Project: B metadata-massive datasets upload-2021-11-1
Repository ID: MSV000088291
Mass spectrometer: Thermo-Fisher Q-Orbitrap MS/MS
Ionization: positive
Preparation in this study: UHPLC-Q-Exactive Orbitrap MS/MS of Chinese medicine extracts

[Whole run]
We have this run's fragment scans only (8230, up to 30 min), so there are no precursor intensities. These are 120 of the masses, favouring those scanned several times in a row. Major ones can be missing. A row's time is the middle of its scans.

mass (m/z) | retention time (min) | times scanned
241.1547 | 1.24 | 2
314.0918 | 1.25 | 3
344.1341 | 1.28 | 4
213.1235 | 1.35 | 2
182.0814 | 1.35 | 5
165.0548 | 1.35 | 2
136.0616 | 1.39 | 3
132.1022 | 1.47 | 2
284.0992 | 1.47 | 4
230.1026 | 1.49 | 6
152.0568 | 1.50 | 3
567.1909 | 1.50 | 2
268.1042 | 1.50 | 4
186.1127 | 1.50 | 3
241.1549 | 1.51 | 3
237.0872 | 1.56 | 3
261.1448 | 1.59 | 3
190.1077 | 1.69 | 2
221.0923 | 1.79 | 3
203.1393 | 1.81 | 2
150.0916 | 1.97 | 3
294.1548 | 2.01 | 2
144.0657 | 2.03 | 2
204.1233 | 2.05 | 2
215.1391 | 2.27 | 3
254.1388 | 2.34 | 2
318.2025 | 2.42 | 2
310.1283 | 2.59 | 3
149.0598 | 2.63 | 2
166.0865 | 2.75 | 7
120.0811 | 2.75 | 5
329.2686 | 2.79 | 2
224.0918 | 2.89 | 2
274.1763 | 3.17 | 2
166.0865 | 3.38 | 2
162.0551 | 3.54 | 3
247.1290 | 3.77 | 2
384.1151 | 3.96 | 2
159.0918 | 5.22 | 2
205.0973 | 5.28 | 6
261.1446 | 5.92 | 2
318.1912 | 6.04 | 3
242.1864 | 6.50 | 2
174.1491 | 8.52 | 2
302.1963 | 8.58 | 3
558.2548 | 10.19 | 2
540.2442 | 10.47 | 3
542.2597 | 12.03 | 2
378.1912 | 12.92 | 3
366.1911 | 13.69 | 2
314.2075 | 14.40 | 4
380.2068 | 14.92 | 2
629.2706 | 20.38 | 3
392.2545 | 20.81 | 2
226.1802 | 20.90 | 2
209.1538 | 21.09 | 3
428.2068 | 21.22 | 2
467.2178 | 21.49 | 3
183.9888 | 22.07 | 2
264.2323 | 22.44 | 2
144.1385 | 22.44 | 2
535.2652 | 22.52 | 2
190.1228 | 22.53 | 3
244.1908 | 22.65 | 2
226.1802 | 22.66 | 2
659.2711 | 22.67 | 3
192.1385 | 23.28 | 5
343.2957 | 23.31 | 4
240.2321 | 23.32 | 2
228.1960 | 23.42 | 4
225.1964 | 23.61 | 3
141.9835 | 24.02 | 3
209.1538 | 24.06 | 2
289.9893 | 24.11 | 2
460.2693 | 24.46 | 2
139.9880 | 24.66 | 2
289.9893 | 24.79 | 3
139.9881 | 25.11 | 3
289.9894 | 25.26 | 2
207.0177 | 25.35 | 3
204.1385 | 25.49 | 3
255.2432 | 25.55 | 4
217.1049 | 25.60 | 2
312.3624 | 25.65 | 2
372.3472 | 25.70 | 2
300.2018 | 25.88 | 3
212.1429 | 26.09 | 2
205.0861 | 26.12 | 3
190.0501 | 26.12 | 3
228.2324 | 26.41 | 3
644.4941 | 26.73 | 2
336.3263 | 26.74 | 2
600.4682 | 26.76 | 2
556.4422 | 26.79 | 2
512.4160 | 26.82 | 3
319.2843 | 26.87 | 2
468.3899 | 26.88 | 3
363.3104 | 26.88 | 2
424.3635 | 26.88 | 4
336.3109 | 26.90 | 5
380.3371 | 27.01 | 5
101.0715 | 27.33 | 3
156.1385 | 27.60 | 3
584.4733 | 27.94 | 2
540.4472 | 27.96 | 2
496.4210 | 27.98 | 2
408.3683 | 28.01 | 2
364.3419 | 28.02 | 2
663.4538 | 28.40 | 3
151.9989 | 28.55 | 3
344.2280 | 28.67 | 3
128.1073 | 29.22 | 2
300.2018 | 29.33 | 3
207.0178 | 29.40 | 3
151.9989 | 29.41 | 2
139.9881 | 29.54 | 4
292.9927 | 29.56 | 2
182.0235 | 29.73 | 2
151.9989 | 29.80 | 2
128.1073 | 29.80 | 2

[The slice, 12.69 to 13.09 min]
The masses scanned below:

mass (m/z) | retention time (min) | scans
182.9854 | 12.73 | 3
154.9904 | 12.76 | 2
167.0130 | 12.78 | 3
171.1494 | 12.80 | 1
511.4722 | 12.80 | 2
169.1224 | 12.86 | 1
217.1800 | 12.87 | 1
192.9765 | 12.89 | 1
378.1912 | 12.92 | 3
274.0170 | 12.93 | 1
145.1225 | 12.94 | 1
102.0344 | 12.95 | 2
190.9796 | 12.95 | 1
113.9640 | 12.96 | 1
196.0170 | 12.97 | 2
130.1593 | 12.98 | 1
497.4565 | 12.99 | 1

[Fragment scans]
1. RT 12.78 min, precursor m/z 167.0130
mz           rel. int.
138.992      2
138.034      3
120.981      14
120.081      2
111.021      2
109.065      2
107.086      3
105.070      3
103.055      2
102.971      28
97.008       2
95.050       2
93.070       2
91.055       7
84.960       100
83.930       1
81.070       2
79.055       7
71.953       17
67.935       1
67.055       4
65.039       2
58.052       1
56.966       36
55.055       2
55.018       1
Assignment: Probably not a sample metabolite as such: calcium adduct ion, CaC5H7N2O2+. (p = 0.75)

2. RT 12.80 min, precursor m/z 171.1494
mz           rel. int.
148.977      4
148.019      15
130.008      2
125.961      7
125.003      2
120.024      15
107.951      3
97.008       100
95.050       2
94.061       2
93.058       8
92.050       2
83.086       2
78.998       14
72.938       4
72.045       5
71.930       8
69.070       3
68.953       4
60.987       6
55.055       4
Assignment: Ion formula probably C9H19N2O+. The call may need more than this one scan. Much of the strong signal is not assigned to this ion.

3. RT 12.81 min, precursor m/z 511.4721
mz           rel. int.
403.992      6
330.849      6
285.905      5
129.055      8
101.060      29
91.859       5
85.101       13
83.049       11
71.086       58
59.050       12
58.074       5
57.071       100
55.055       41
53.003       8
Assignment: Ion formula probably C32H63O4+. (p = 0.75).
Peak formulas, by exact mass: 53.003 C3HO+ | 55.055 C4H7+ | 57.071 C4H9+ | 59.050 C3H7O+ | 71.086 C5H11+ | 83.049 C5H7O+ | 85.101 C6H13+ | 101.060 C5H9O2+ | 129.055 C6H9O3+

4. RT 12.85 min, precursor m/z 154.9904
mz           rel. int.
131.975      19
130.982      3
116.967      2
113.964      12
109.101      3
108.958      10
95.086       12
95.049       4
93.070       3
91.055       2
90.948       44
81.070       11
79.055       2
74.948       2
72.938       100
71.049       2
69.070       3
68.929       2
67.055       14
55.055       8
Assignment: Probably not a sample metabolite as such: iron adduct ion, FeC4H7N2O+. (p = 0.95)

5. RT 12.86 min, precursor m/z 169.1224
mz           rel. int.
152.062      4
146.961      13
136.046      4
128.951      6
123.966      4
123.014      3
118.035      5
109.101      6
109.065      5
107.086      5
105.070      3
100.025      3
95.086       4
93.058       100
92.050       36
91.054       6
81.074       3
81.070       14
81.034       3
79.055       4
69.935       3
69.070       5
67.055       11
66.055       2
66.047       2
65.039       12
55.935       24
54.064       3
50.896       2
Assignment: Ion C10H17O2+, likely [M+H]+ of C10H16O2; structure open. Much of the strong signal is not assigned to this ion.

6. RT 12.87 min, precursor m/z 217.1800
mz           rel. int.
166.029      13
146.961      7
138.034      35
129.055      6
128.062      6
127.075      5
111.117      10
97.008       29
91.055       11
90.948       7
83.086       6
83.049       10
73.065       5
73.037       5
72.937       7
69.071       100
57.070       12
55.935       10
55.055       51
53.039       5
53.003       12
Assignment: Ion C12H25O3+, likely [M+H]+ of C12H24O3; structure open. (p = 0.94).
Chance of each structure for C12H24O3 [M+H]+: CC(C)C(=O)OCC(C)(C)C(O)C(C)C: 7% | (1-hydroxy-2,2,4-trimethylpentan-3-yl) 2-methylpropanoate, CC(C)C(=O)OC(C(C)C)C(C)(C)CO: 4% | not listed: 89%
Peak formulas, by exact mass: 53.003 C3HO+ | 53.039 C4H5+ | 55.055 C4H7+ (loss of C8H18O3) | 57.070 C4H9+ (loss of C8H16O3) | 69.071 C5H9+ (loss of C7H16O3) | 73.065 C4H9O+ (loss of C8H16O2) | 83.049 C5H7O+ | 83.086 C6H11+ (loss of C6H14O3) | 91.055 C7H7+ | 111.117 C8H15+ (loss of C4H10O3)

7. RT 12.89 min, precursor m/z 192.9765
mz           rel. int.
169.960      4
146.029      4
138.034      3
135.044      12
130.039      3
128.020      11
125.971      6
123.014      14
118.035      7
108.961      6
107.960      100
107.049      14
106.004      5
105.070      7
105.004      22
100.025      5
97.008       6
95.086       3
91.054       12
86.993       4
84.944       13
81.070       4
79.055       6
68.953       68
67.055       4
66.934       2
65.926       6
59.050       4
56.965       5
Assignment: Unassigned.

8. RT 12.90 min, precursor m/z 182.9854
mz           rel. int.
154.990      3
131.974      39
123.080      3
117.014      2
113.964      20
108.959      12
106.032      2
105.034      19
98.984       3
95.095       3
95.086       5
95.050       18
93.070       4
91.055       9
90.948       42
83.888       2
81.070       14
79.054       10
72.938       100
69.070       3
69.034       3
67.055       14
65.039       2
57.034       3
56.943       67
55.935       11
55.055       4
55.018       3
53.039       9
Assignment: Likely inorganic or metal-containing ion. (p = 0.80)

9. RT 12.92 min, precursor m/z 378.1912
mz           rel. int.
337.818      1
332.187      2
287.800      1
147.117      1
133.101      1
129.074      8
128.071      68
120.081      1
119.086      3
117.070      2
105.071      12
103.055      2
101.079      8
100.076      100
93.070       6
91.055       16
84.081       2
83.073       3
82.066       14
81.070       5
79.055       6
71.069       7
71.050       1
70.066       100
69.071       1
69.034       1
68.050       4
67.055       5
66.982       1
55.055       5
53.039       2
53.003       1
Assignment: Ion C20H28NO6+, likely [M+H]+ of C20H27NO6; structure open. (p = 0.88). Likely class: Prenol lipids.
Peak formulas, by exact mass: 55.055 C4H7+ | 67.055 C5H7+ | 68.050 C4H6N+ | 70.066 C4H8N+ | 79.055 C6H7+ | 81.070 C6H9+ | 82.066 C5H8N+ | 91.055 C7H7+ | 93.070 C7H9+ | 100.076 C5H10NO+ | 105.071 C8H9+ | 128.071 C6H10NO2+

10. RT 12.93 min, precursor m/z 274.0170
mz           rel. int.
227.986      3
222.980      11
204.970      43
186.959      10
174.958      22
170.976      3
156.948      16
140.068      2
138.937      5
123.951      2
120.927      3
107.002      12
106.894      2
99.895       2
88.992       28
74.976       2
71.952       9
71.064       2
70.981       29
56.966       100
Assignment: Likely inorganic or metal-containing ion. (p = 0.80)

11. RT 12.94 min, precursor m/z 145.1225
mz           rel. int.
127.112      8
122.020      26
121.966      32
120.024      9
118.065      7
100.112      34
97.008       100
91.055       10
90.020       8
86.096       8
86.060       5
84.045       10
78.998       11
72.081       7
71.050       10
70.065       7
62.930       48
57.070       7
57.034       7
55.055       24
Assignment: Ion C8H17O2+, likely [M+H]+ of C8H16O2; structure open. Much of the strong signal is not assigned to this ion.

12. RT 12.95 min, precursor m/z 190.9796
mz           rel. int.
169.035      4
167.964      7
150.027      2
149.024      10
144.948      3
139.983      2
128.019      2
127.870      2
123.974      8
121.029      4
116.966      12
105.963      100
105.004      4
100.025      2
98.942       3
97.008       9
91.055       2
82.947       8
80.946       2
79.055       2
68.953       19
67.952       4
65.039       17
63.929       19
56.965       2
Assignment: Probably not a sample metabolite as such: calcium adduct ion, CaC3H7N2O3S+. (p = 0.53)

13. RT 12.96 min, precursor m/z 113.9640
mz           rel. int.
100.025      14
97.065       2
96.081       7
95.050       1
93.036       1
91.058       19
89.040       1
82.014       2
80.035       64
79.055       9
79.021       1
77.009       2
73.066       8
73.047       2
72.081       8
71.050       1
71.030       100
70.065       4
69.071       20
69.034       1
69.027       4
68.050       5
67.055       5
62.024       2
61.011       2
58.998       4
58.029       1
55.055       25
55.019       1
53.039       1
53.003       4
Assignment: No confident match or formula.

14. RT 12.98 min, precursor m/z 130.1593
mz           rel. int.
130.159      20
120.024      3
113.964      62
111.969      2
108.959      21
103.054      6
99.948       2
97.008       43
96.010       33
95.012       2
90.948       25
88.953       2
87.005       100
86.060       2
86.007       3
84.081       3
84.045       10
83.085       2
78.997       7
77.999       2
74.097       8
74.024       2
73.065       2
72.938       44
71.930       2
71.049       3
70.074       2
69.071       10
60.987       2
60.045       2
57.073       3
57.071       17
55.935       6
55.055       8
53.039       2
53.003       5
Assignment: Ion formula probably C8H20N+. The call may need more than this one scan. Much of the strong signal is not assigned to this ion.

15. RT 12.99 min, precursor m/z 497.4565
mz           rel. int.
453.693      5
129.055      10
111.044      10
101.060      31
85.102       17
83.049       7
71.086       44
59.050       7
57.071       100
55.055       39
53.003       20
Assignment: Ion formula probably C31H61O4+. (p = 0.81).
Peak formulas, by exact mass: 53.003 C3HO+ | 55.055 C4H7+ | 57.071 C4H9+ | 59.050 C3H7O+ | 71.086 C5H11+ | 83.049 C5H7O+ | 85.102 C6H13+ | 101.060 C5H9O2+ | 111.044 C6H7O2+ | 129.055 C6H9O3+

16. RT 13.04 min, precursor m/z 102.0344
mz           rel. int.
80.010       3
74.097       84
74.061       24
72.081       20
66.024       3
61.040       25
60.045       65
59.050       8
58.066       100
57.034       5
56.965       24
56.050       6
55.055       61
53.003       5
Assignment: Unknown.

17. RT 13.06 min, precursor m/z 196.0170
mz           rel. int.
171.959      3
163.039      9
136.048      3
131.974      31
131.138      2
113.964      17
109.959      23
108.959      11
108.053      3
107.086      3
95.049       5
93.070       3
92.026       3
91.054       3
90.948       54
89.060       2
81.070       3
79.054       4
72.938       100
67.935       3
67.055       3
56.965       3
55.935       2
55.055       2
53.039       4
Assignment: Likely inorganic or metal-containing ion. (p = 0.80)

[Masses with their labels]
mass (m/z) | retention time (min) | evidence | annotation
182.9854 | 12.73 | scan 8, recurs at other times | probably an inorganic or metal-containing ion (perhaps background, or a peak's tail)
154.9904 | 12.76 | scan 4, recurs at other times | probably an iron adduct ion (perhaps background, or a peak's tail)
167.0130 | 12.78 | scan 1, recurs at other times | probably a calcium adduct ion (perhaps background, or a peak's tail)
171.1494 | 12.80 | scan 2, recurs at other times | tentatively C9H19N2O+ (the spectrum may be mixed) (perhaps background, or a peak's tail)
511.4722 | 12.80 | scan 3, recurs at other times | tentatively C32H63O4+ (perhaps background, or a peak's tail)
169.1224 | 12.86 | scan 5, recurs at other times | probably C10H16O2 [M+H]+ (the spectrum may be mixed) (perhaps background, or a peak's tail)
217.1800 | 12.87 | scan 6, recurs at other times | probably C12H24O3 [M+H]+ (perhaps background, or a peak's tail)
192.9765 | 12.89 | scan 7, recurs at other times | unlabelled (perhaps background, or a peak's tail)
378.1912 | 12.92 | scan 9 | probably C20H27NO6 [M+H]+
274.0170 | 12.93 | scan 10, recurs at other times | probably an inorganic or metal-containing ion (perhaps background, or a peak's tail)
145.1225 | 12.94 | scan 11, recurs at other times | probably C8H16O2 [M+H]+ (the spectrum may be mixed) (perhaps background, or a peak's tail)
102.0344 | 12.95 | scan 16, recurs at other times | unlabelled (perhaps background, or a peak's tail)
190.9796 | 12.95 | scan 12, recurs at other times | probably a calcium adduct ion (perhaps background, or a peak's tail)
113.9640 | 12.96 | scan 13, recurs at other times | unlabelled (perhaps background, or a peak's tail)
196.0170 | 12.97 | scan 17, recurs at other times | probably an inorganic or metal-containing ion (perhaps background, or a peak's tail)
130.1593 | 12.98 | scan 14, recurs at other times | tentatively C8H20N+ (the spectrum may be mixed) (perhaps background, or a peak's tail)
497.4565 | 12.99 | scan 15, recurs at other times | tentatively C31H61O4+ (perhaps background, or a peak's tail)